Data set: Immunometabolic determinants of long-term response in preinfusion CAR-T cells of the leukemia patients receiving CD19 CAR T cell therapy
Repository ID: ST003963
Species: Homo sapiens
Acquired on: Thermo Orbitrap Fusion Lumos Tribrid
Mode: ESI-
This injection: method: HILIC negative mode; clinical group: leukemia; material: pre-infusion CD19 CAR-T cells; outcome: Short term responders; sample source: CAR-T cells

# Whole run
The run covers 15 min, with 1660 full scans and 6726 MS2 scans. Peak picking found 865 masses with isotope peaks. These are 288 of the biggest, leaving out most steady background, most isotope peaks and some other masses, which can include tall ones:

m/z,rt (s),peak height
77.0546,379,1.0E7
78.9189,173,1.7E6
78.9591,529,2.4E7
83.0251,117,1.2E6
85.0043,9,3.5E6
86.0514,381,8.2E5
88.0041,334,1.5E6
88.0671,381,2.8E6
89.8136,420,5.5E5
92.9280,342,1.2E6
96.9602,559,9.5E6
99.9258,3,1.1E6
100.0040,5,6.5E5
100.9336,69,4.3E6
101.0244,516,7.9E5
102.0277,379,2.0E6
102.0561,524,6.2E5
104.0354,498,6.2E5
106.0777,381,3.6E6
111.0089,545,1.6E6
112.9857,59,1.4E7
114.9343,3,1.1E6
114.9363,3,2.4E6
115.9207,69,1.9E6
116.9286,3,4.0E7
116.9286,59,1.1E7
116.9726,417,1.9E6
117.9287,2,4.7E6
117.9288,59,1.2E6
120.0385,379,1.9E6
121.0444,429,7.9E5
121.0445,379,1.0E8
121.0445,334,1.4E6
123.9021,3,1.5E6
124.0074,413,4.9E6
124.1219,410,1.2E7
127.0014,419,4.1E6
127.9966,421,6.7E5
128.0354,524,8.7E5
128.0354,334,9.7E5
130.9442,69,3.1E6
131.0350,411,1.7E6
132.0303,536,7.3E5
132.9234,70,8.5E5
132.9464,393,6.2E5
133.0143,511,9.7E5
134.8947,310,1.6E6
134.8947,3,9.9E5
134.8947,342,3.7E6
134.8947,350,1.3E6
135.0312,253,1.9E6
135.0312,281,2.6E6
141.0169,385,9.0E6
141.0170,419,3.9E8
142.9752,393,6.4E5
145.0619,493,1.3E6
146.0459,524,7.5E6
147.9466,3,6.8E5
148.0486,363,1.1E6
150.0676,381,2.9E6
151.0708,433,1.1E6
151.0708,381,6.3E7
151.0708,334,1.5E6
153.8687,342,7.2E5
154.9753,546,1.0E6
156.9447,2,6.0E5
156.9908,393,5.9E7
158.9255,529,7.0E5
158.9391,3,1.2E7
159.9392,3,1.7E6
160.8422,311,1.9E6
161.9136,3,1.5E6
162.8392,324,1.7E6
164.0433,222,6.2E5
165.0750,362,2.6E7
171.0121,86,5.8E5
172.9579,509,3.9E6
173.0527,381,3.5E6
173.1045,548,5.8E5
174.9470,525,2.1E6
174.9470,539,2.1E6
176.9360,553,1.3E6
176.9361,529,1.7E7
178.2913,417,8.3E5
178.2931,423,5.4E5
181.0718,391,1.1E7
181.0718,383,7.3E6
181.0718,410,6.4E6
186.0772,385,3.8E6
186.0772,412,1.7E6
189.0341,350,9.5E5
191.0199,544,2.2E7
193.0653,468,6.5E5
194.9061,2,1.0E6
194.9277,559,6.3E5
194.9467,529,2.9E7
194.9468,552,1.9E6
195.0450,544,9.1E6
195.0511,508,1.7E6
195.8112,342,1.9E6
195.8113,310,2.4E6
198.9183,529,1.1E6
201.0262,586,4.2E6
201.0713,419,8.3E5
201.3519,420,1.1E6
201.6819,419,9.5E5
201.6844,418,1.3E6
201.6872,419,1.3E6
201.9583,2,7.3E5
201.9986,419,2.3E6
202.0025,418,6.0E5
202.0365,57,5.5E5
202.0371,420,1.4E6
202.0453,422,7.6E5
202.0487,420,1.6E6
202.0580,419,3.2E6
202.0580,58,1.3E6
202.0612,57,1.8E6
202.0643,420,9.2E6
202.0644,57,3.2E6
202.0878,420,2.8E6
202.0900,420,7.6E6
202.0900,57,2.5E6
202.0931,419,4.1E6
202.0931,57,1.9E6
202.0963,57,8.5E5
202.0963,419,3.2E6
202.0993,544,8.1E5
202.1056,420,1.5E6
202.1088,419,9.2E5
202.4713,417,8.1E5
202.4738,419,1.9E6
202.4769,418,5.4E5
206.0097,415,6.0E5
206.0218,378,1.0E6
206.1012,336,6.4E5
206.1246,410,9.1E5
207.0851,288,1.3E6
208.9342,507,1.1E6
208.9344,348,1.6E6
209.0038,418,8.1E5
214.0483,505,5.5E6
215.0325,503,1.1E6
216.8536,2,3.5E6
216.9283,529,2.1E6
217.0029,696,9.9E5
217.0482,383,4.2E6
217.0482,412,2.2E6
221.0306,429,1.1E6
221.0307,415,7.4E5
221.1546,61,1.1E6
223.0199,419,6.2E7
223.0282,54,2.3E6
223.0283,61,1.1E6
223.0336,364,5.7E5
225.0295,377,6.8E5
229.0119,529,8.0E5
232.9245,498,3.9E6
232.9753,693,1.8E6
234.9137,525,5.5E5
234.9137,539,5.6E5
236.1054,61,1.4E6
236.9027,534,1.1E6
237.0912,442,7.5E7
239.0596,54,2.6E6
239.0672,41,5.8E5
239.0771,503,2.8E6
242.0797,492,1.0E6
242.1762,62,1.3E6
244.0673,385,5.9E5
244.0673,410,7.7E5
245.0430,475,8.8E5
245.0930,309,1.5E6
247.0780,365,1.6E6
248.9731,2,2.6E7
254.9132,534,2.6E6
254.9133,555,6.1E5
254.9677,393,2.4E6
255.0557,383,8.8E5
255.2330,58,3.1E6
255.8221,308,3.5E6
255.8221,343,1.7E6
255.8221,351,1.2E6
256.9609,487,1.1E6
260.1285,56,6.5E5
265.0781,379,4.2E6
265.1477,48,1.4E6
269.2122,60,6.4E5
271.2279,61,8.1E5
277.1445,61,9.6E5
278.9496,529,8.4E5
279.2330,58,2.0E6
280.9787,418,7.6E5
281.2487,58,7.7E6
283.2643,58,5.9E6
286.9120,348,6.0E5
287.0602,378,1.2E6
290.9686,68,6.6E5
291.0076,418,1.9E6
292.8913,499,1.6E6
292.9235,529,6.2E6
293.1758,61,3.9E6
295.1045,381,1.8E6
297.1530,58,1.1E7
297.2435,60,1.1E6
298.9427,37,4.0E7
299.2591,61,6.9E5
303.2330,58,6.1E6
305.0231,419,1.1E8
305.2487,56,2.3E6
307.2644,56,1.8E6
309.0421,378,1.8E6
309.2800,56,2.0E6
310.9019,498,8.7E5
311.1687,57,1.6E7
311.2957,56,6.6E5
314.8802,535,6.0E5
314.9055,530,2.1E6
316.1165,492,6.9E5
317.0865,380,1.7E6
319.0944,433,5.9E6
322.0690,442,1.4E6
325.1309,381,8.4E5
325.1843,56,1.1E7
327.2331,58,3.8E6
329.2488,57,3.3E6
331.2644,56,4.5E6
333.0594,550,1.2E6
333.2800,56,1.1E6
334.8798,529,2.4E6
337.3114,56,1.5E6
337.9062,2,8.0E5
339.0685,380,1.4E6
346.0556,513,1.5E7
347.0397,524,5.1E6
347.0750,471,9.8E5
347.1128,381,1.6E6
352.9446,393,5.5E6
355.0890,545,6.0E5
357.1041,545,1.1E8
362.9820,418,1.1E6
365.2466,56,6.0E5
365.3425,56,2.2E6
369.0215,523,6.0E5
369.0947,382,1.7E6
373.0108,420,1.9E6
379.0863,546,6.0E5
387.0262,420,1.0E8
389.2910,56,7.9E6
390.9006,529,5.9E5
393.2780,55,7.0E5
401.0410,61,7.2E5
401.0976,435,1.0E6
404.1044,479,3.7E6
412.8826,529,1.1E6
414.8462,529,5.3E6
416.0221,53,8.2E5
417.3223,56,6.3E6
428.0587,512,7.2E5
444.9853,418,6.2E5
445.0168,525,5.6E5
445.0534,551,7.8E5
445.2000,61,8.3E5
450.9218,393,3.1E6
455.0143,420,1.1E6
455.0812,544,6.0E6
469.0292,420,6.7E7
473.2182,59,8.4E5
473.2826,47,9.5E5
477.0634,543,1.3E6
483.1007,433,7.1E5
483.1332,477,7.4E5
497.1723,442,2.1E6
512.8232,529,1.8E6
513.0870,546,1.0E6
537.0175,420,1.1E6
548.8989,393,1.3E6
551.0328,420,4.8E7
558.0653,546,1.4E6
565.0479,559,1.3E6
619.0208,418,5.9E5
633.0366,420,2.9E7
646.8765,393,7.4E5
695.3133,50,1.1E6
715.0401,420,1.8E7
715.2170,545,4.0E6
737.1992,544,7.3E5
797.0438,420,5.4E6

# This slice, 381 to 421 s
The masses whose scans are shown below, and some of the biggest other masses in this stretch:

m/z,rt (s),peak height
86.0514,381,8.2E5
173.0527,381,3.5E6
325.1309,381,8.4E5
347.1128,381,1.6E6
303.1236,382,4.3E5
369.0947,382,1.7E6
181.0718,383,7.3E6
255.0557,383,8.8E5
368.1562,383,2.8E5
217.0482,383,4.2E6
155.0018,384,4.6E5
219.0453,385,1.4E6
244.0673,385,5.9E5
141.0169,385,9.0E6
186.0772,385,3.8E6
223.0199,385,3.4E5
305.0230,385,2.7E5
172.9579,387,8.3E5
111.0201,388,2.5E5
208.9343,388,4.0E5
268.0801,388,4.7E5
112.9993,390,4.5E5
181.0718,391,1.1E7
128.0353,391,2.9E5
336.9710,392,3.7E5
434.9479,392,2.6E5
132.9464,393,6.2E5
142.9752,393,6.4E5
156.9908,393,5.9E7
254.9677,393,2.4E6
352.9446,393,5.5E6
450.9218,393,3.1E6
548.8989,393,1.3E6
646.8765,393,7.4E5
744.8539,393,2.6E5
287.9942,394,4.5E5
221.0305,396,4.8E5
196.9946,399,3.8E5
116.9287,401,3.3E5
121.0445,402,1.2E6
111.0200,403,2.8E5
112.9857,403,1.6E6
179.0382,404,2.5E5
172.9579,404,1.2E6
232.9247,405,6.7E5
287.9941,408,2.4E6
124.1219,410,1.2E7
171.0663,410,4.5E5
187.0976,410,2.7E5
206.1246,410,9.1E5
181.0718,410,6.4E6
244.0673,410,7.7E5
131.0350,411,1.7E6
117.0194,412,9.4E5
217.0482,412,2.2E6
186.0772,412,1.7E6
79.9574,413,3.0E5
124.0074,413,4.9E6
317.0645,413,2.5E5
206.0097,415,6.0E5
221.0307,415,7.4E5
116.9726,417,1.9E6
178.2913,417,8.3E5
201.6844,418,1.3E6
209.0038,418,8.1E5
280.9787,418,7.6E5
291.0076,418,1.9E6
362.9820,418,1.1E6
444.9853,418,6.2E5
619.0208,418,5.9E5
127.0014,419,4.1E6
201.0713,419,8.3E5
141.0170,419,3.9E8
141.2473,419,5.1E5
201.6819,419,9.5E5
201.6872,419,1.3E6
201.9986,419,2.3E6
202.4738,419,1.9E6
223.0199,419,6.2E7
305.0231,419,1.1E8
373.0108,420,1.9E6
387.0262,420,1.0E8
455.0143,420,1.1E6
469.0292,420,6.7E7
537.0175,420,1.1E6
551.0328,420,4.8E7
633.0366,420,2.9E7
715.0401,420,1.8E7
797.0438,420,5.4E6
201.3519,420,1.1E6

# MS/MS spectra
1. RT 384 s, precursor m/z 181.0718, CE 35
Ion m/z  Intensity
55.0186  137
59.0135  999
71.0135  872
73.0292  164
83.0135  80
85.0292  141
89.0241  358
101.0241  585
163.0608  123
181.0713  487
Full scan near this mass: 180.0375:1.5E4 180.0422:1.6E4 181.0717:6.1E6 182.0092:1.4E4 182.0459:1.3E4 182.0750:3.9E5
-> C6H14O6, [M-H]-: Mannitol or an isomer (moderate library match). OCC(O)C(O)C(O)C(O)CO A positional isomer or stereoisomer could give the same spectrum. (Organic oxygen compounds > Organooxygen compounds).
Assigned peaks: m/z 181.0713 C6H13O6- precursor; m/z 163.0608 C6H11O5- (H2O lost); m/z 101.0241 C4H5O3-; m/z 89.0241 C3H5O3- (C3H8O3 lost); m/z 85.0292 C4H5O2-; m/z 83.0135 C4H3O2-; m/z 73.0292 C3H5O2- (C3H8O4 lost); m/z 71.0135 C3H3O2-; m/z 59.0135 C2H3O2- (C4H10O4 lost); m/z 55.0186 C3H3O-

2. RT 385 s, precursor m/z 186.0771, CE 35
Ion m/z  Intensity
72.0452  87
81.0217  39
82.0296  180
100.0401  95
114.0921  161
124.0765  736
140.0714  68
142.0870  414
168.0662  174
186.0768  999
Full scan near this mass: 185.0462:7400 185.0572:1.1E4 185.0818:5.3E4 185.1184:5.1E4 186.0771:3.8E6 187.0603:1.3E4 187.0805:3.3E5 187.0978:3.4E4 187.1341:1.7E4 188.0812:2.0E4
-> Ion formula C8H12NO4-; adduct and structure open. Confidence 1.00.
Assigned peaks: m/z 186.0768 C8H12NO4- precursor; m/z 168.0662 C8H10NO3- (H2O lost); m/z 142.0870 C7H12NO2- (CO2 lost); m/z 140.0714 C7H10NO2- (CH2O2 lost); m/z 124.0765 C7H10NO- (CH2O3 lost); m/z 114.0921 C6H12NO- (C2O3 lost); m/z 100.0401 C4H6NO2- (C4H6O2 lost); m/z 82.0296 C4H4NO- (C4H8O3 lost); m/z 72.0452 C3H6NO- (C5H6O3 lost)

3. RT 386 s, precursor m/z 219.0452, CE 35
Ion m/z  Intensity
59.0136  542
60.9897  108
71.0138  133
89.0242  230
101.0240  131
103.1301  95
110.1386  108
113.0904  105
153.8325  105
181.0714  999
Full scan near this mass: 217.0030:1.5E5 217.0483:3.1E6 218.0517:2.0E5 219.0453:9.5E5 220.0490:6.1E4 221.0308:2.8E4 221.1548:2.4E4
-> Likely Mannitol, OCC(O)C(O)C(O)C(O)CO or a close isomer (C6H14O6, [M+Cl]-). The selected precursor is its M+2 isotope peak. Confidence 0.73.

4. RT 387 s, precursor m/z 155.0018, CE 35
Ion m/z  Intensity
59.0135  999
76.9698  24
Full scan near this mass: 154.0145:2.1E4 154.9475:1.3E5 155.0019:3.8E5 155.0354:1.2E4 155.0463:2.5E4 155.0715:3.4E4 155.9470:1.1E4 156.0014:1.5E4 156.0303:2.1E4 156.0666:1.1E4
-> Best ion formula, uncertain: C3H7O5S-. The call may need more than this one scan. Confidence 0.84.
Assigned peaks: m/z 59.0135 C2H3O2- (CH4O3S lost)
Possible structures for C3H8O5S [M-H]- (probability): 45% LLQ, O=S(=O)(O)CC(O)CO; 3% 2,2-dihydroxypropane-1-sulfonic acid, CC(O)(O)CS(=O)(=O)O; 52% something else

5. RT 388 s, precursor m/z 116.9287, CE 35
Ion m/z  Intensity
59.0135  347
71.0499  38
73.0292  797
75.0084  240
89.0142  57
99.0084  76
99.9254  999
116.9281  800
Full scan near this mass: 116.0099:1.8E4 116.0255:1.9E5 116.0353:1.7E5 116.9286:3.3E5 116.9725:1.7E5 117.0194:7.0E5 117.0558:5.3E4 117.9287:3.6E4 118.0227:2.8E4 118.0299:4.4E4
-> Not annotated. The spectrum may be mixed.

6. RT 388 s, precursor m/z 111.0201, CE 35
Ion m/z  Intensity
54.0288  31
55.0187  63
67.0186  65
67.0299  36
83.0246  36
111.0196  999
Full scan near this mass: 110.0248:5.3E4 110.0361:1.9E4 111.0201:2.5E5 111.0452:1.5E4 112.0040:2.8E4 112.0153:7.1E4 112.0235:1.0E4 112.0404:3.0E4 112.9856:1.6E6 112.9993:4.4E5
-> Likely formula C4H4N2O2 ([M-H]-, ion C4H3N2O2-). Confidence 0.89.
Assigned peaks: m/z 111.0196 C4H3N2O2- precursor; m/z 83.0246 C3H3N2O- (CO lost); m/z 67.0299 C3H3N2- (CO2 lost); m/z 55.0187 C3H3O- (CN2O lost)
Possible structures for C4H4N2O2 [M-H]- (probability): 6% 1-oxa-6,7-diazaspiro[2.4]hept-4-en-2-one, O=C1OC12C=CNN2; 4% 3H-imidazole-4-carboxylic acid, O=C(O)c1c[nH]cn1; 4% 6-hydroxy-4H-pyridazin-3-one, O=C1CC=C(O)N=N1; 3% 1H-pyrazole-5-carboxylic acid, O=C(O)c1cc[nH]n1; 83% something else

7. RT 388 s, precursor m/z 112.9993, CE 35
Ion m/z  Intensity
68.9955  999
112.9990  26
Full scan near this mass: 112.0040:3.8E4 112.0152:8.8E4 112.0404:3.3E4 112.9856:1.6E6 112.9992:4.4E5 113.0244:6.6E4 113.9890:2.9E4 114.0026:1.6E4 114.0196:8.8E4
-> Best ion formula, uncertain: C3HN2O3-. This scan alone may not settle the call. Much of the strong signal is not assigned to this ion. The spectrum may be mixed.

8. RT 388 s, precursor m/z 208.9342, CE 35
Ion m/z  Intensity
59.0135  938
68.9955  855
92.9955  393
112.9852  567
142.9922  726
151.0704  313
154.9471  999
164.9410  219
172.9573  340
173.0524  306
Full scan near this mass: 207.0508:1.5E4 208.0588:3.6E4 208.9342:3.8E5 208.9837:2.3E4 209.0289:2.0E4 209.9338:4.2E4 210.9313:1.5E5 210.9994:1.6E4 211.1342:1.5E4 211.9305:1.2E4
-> Losses from the precursor: HCl to 172.9573.

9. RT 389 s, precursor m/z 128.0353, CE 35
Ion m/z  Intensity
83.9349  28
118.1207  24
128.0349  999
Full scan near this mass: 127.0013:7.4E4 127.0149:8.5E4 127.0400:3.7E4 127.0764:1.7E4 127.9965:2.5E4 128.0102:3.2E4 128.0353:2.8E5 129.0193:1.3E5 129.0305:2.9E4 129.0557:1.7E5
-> Ion formula C5H6NO3-; adduct and structure open. This scan alone may not settle the call.

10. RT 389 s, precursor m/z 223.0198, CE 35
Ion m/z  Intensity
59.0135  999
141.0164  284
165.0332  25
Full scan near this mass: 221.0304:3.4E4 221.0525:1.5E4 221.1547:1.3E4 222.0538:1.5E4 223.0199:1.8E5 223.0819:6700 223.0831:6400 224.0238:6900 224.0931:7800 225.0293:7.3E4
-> Probably not a sample metabolite as such: salt cluster ion, C6H9O6Na2-. Confidence 0.97.

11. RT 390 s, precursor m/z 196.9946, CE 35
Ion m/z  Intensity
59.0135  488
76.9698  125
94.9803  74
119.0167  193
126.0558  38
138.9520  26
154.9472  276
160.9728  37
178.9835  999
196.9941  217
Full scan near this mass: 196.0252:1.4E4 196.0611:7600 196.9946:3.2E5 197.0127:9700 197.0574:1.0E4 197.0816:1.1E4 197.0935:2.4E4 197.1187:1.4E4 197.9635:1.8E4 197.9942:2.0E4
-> Losses from the precursor: H2O to 178.9835, C3H6 to 154.9472. Formula candidates: C5H9O4S2-, score 0.82. Top candidate: [M-H]- of C5H10O4S2. Assuming C5H9O4S2-: fragment formulas: 178.9835 C5H7O3S2-, 154.9472 C2H3O4S2-, 119.0167 C4H7O2S-, 94.9803 CH3O3S-, 76.9698 CHO2S-, 59.0135 C2H3O2-.

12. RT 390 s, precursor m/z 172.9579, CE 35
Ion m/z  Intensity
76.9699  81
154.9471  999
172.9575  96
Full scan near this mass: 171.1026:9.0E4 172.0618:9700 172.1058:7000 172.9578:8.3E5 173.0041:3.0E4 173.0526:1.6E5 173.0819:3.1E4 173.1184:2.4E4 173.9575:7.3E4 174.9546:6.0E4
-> Likely inorganic or metal-containing ion. This scan alone may not settle the call. Confidence 0.78.

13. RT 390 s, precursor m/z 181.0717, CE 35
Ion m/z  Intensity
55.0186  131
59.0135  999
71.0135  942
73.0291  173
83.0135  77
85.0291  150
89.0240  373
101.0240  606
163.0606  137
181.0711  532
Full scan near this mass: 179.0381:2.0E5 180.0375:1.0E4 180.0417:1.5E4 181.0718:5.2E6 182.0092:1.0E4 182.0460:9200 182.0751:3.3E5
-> Level 3: C6H14O6 | [M-H]- | Mannitol or isomer | OCC(O)C(O)C(O)C(O)CO. Belongs to Organooxygen compounds.
Assigned peaks: m/z 181.0711 C6H13O6- precursor; m/z 163.0606 C6H11O5- (H2O lost); m/z 101.0240 C4H5O3-; m/z 89.0240 C3H5O3- (C3H8O3 lost); m/z 85.0291 C4H5O2-; m/z 83.0135 C4H3O2-; m/z 73.0291 C3H5O2- (C3H8O4 lost); m/z 71.0135 C3H3O2-; m/z 59.0135 C2H3O2- (C4H10O4 lost); m/z 55.0186 C3H3O-

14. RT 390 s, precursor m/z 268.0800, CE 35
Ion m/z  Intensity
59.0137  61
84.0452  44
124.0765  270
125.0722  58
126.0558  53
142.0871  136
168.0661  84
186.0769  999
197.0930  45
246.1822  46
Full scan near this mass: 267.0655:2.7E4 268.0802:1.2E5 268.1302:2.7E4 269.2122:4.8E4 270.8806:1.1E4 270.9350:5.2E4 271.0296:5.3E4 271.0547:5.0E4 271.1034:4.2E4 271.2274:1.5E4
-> By mass alone: 168.0661 C8H10NO3-, 142.0871 C7H12NO2-, 126.0558 C6H8NO2-, 124.0765 C7H10NO-, 59.0137 C2H3O2-.

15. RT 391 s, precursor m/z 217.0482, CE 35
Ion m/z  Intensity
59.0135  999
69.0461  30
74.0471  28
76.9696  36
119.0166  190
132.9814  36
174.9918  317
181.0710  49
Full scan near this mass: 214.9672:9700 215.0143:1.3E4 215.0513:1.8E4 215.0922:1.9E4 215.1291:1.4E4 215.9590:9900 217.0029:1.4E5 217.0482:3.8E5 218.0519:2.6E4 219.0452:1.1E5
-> Comes out with scan 1, and together they fit one molecule, C6H14O6, as [M-H]- there and [M+Cl]- here. Likely Mannitol, OCC(O)C(O)C(O)C(O)CO or a close isomer (C6H14O6, [M+Cl]-). Confidence 0.78. Class: Organooxygen compounds. Another ion of the same compound would help confirm this.
Assigned peaks: m/z 181.0710 C6H13O6- (HCl lost); m/z 59.0135 C2H3O2-

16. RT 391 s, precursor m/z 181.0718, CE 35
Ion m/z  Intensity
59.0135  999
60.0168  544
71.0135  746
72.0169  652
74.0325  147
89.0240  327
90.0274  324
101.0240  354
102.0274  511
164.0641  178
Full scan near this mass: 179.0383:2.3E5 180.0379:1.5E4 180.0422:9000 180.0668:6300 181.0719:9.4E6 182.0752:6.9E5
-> Likely Mannitol, OCC(O)C(O)C(O)C(O)CO or a close isomer (C6H14O6, [M-H]-). Confidence 0.80. Class: Organooxygen compounds.
Assigned peaks: m/z 101.0240 C4H5O3-; m/z 89.0240 C3H5O3- (C3H8O3 lost); m/z 71.0135 C3H3O2-; m/z 59.0135 C2H3O2- (C4H10O4 lost)

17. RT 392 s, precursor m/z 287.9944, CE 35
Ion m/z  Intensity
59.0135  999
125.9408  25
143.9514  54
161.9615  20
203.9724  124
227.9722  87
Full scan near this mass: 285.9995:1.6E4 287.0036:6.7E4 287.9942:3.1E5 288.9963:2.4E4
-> Formula candidates: C8H8N3O5P2-, score 0.70. Top candidate: [M-H]- of C8H9N3O5P2. Assuming C8H8N3O5P2-: assigned ions: 227.9722 C6H4N3O3P2-, 203.9724 C4H4N3O3P2-, 59.0135 C2H3O2-.

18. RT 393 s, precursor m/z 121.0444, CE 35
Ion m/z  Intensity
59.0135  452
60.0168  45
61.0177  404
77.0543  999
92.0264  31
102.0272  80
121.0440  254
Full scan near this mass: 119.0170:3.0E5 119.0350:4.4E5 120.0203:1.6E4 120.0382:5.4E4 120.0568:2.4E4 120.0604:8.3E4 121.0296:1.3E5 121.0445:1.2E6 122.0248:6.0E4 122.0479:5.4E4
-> Losses from the precursor: CO2 to 77.0543.

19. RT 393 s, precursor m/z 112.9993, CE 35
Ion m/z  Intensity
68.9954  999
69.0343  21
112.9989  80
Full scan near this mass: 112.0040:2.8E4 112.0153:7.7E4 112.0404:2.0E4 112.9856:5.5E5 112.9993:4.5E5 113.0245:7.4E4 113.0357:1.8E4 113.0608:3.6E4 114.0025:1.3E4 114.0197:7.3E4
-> Ion formula C3HN2O3-; adduct and structure open. Much of the strong signal is not assigned to this ion. The spectrum may be mixed.

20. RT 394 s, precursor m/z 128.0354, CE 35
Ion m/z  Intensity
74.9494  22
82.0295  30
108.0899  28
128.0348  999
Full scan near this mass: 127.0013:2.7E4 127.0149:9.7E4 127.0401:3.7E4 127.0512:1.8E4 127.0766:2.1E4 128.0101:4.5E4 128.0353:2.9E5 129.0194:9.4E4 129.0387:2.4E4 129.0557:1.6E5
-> Ion formula C5H6NO3-; adduct and structure open.

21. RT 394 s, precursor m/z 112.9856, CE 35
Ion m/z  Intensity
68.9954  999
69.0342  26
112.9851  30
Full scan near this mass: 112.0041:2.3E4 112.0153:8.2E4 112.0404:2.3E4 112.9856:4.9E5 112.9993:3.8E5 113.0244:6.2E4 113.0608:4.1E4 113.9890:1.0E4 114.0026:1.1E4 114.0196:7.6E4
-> Tentatively Trifluoroacetic acid, O=C(O)C(F)(F)F or a related isomer (C2HF3O2, [M-H]-). Confidence 0.52. Class: Carboxylic acids and derivatives. The spectrum may be mixed.
Assigned peaks: m/z 112.9851 C2F3O2- precursor; m/z 68.9954 CF3- (CO2 lost)
Possible structures for C2HF3O2 [M-H]- (probability): 49% Trifluoroacetic acid, O=C(O)C(F)(F)F; 51% something else

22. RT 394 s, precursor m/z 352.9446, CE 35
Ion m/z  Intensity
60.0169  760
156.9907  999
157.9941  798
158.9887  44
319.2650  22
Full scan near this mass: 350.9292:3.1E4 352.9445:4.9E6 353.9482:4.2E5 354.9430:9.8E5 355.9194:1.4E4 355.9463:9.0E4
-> Probably not a sample metabolite as such: salt cluster ion, C6H12O10PK2-. This scan alone may not settle the call. Confidence 0.91.

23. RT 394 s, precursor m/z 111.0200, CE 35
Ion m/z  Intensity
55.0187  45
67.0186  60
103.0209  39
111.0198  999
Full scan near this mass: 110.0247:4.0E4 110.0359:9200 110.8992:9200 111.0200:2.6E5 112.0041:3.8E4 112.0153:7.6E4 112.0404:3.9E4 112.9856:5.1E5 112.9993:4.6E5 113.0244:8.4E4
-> Likely formula C4H4N2O2 ([M-H]-, ion C4H3N2O2-).

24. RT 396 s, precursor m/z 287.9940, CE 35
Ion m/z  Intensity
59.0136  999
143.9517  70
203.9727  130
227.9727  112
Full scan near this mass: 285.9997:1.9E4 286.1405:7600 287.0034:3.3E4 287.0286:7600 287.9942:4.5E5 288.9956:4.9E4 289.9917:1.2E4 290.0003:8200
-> Losses from the precursor: C2H4O2 to 227.9727. By mass alone: 59.0136 C2H3O2-. Formula candidates: C8H6N3O7S-, score 0.17; C8H8N3O5P2-, score 0.13.

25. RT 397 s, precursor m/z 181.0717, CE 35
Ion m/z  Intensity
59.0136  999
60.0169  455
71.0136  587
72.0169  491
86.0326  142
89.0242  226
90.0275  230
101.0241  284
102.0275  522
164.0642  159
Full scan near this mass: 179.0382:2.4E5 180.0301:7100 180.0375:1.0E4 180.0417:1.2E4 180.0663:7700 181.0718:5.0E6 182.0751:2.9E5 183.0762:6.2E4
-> Likely Mannitol, OCC(O)C(O)C(O)C(O)CO or a close isomer (C6H14O6, [M-H]-). Much of the strong signal is not assigned to this ion.

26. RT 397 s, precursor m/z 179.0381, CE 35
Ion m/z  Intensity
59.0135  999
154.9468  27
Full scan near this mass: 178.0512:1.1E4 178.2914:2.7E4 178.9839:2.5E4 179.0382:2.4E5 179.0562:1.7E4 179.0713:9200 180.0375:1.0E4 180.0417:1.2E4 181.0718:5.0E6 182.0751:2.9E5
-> Best ion formula, uncertain: C6H11O4S-. Confidence 0.54.
Assigned peaks: m/z 59.0135 C2H3O2- (C4H8O2S lost)

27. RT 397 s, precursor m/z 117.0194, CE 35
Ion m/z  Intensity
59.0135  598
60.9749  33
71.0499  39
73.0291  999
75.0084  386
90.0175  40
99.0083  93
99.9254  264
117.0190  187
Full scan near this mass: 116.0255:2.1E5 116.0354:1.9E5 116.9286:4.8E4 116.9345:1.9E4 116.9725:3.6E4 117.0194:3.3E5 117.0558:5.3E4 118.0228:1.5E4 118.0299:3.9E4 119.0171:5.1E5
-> [M-H]- of C4H6O4; best candidate, uncertain: Succinic acid, O=C(O)CCC(=O)O. Confidence 0.63.
Assigned peaks: m/z 117.0190 C4H5O4- precursor; m/z 99.0083 C4H3O3- (H2O lost); m/z 75.0084 C2H3O3- (C2H2O lost); m/z 73.0291 C3H5O2- (CO2 lost); m/z 59.0135 C2H3O2- (C2H2O2 lost)
Possible structures for C4H6O4 [M-H]- (probability): 63% Succinic acid, O=C(O)CCC(=O)O; 37% something else

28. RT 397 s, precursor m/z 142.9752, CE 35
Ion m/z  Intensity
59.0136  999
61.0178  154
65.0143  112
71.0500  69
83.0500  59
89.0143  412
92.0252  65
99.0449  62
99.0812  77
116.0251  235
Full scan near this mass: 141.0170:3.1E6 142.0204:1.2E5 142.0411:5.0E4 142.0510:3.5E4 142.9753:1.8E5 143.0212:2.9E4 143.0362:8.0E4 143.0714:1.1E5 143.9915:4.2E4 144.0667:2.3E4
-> By mass alone: 59.0136 C2H3O2-. The spectrum may be mixed.

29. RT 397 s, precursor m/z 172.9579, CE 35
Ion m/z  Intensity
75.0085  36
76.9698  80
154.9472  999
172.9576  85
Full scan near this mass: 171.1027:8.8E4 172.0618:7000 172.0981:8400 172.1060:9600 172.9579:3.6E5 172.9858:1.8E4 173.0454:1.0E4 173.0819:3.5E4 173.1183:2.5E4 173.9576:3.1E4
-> Losses from the precursor: H2O to 154.9472. Formula candidates: C5H2ClN2OS-, score 0.43.

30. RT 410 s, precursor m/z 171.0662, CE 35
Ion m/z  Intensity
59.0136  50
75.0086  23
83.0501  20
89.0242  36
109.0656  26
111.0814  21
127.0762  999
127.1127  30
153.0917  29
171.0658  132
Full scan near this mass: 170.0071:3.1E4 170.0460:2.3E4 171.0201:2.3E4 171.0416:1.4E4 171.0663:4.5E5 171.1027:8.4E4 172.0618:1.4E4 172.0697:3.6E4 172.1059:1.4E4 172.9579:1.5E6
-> Likely formula C8H12O4 ([M-H]-, ion C8H11O4-). Confidence 0.76.
Assigned peaks: m/z 171.0658 C8H11O4- precursor; m/z 127.0762 C7H11O2- (CO2 lost); m/z 59.0136 C2H3O2- (C6H8O2 lost)

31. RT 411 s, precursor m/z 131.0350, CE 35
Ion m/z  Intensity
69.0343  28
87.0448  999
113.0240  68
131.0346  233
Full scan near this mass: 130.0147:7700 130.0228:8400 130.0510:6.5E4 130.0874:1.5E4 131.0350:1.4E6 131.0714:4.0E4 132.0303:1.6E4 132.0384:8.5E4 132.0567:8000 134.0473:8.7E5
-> Ion formula C5H7O4-; adduct and structure open. Confidence 1.00.
Assigned peaks: m/z 131.0346 C5H7O4- precursor; m/z 113.0240 C5H5O3- (H2O lost); m/z 87.0448 C4H7O2- (CO2 lost)

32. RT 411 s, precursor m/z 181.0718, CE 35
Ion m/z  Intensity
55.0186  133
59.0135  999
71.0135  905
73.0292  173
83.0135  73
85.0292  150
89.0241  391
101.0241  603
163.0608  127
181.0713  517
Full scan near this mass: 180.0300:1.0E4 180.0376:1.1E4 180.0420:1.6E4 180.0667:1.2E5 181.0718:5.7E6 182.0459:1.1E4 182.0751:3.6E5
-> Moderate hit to Mannitol, OCC(O)C(O)C(O)C(O)CO; C6H14O6 as [M-H]-. The formula is firmer than the structure. Regioisomers cannot be ruled out by MS2. (Organic oxygen compounds > Organooxygen compounds).
Assigned peaks: m/z 181.0713 C6H13O6- precursor; m/z 163.0608 C6H11O5- (H2O lost); m/z 101.0241 C4H5O3-; m/z 89.0241 C3H5O3- (C3H8O3 lost); m/z 85.0292 C4H5O2-; m/z 83.0135 C4H3O2-; m/z 73.0292 C3H5O2- (C3H8O4 lost); m/z 71.0135 C3H3O2-; m/z 59.0135 C2H3O2- (C4H10O4 lost); m/z 55.0186 C3H3O-

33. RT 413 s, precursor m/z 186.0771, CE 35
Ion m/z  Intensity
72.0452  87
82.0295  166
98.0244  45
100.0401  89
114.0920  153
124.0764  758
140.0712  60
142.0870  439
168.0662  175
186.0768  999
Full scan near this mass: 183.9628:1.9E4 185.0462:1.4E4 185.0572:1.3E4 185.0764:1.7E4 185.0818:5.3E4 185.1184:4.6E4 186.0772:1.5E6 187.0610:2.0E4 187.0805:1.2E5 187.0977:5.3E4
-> Ion formula C8H12NO4-; adduct and structure open. Confidence 1.00.
Assigned peaks: m/z 186.0768 C8H12NO4- precursor; m/z 168.0662 C8H10NO3- (H2O lost); m/z 142.0870 C7H12NO2- (CO2 lost); m/z 140.0712 C7H10NO2- (CH2O2 lost); m/z 124.0764 C7H10NO- (CH2O3 lost); m/z 114.0920 C6H12NO- (C2O3 lost); m/z 100.0401 C4H6NO2- (C4H6O2 lost); m/z 98.0244 C4H4NO2- (C4H8O2 lost); m/z 82.0295 C4H4NO- (C4H8O3 lost); m/z 72.0452 C3H6NO- (C5H6O3 lost)

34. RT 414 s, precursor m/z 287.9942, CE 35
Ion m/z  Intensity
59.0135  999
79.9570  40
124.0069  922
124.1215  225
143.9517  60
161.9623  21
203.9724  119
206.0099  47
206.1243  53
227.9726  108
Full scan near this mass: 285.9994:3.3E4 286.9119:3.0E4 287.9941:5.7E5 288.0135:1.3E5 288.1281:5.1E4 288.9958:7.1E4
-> Losses from the precursor: C2H4O2 to 227.9726. Formula candidates: C8H8N3O5P2-, score 0.57. Top candidate: [M-H]- of C8H9N3O5P2. Assuming C8H8N3O5P2-: fragment formulas: 227.9726 C6H4N3O3P2-, 203.9724 C4H4N3O3P2-, 59.0135 C2H3O2-.

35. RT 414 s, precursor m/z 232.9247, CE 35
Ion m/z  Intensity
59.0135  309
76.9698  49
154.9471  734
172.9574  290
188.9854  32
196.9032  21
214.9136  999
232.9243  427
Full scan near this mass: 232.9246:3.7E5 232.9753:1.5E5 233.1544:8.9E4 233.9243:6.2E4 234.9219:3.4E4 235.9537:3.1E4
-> Likely inorganic or metal-containing ion. Confidence 0.80.

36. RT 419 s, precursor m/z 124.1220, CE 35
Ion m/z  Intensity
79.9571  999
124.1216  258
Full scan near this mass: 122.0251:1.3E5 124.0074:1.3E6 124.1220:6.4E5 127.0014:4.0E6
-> Likely inorganic or metal-containing ion. Confidence 0.80. The spectrum may be mixed.

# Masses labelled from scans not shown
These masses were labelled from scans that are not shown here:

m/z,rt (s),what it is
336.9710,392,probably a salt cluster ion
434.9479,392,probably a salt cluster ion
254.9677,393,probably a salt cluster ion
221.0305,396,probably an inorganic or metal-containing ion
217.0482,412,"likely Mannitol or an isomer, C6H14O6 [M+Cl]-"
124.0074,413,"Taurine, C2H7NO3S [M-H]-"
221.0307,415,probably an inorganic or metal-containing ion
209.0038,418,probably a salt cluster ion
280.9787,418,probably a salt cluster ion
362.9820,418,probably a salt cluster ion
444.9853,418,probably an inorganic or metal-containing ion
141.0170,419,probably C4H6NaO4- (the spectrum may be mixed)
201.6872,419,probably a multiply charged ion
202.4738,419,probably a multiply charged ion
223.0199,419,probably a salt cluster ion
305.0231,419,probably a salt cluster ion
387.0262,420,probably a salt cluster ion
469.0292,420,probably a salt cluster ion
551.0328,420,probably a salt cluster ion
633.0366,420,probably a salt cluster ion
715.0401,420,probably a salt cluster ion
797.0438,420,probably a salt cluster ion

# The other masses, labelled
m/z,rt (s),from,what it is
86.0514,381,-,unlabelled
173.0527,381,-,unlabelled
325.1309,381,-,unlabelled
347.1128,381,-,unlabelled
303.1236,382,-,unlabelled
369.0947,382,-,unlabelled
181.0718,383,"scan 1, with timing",probably [M-H]- of the molecule that gives 217.0482 (likely Mannitol or an isomer)
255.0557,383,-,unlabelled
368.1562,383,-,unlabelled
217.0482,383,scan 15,"likely Mannitol or an isomer, C6H14O6 [M+Cl]-"
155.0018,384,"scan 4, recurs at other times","tentatively C3H7O5S- (perhaps background, or a peak's tail)"
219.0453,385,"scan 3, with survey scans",probably an isotope peak of 217.0482
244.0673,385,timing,probably [M+NO3]- of the molecule that gives 217.0482 (likely Mannitol or an isomer)
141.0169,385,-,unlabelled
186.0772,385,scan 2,C8H12NO4-
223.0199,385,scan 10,probably a salt cluster ion
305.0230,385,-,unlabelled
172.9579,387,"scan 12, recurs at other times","probably an inorganic or metal-containing ion (perhaps background, or a peak's tail)"
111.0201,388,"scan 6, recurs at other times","probably C4H4N2O2 [M-H]- (perhaps background, or a peak's tail)"
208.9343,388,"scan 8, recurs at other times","unlabelled (perhaps background, or a peak's tail)"
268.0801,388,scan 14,unlabelled
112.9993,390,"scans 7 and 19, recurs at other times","tentatively C3HN2O3- (the spectrum may be mixed) (perhaps background, or a peak's tail)"
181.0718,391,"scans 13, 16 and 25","likely Mannitol or an isomer, C6H14O6 [M-H]-"
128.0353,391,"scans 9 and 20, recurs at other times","probably C5H6NO3- (perhaps background, or a peak's tail)"
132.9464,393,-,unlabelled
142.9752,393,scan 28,unlabelled
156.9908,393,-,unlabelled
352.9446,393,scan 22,probably a salt cluster ion
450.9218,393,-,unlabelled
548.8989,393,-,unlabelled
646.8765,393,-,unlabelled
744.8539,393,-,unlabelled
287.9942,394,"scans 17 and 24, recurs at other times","unlabelled (perhaps background, or a peak's tail)"
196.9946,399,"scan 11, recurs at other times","unlabelled (perhaps background, or a peak's tail)"
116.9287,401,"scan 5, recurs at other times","unlabelled (perhaps background, or a peak's tail)"
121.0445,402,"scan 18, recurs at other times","unlabelled (perhaps background, or a peak's tail)"
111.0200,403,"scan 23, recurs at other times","probably C4H4N2O2 [M-H]- (perhaps background, or a peak's tail)"
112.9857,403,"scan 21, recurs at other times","tentatively Trifluoroacetic acid or an isomer, C2HF3O2 [M-H]- (the spectrum may be mixed), usually a lab contaminant (perhaps background, or a peak's tail)"
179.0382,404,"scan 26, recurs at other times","tentatively C6H11O4S- (perhaps background, or a peak's tail)"
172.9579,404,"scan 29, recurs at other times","unlabelled (perhaps background, or a peak's tail)"
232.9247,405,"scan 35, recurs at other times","probably an inorganic or metal-containing ion (perhaps background, or a peak's tail)"
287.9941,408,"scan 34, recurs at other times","unlabelled (perhaps background, or a peak's tail)"
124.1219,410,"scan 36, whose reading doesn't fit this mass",unlabelled
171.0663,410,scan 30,probably C8H12O4 [M-H]-
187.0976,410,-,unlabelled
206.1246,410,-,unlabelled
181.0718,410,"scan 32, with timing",probably [M-H]- of the molecule that gives 217.0482 (likely Mannitol or an isomer)
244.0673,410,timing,probably [M+NO3]- of the molecule that gives 217.0482 (likely Mannitol or an isomer)
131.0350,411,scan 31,C5H7O4-
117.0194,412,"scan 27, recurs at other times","tentatively Succinic acid, C4H6O4 [M-H]- (perhaps background, or a peak's tail)"
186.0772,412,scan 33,C8H12NO4-
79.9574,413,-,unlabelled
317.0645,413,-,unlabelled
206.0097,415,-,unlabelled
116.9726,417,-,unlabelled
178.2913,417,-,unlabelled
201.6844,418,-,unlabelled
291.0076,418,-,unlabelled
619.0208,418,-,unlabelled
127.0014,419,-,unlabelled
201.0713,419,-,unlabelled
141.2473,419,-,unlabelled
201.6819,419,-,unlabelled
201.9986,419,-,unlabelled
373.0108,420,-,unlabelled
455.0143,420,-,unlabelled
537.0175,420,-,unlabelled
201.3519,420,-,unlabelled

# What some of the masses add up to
- At 383 s, 3 masses probably come from one molecule, likely Mannitol or an isomer (C6H14O6): 217.0482 [M+Cl]-, 181.0718 [M-H]- and 244.0673 [M+NO3]-.
- At 412 s, 3 masses probably come from one molecule, likely Mannitol or an isomer (C6H14O6): 217.0482 [M+Cl]-, 181.0718 [M-H]- and 244.0673 [M+NO3]-.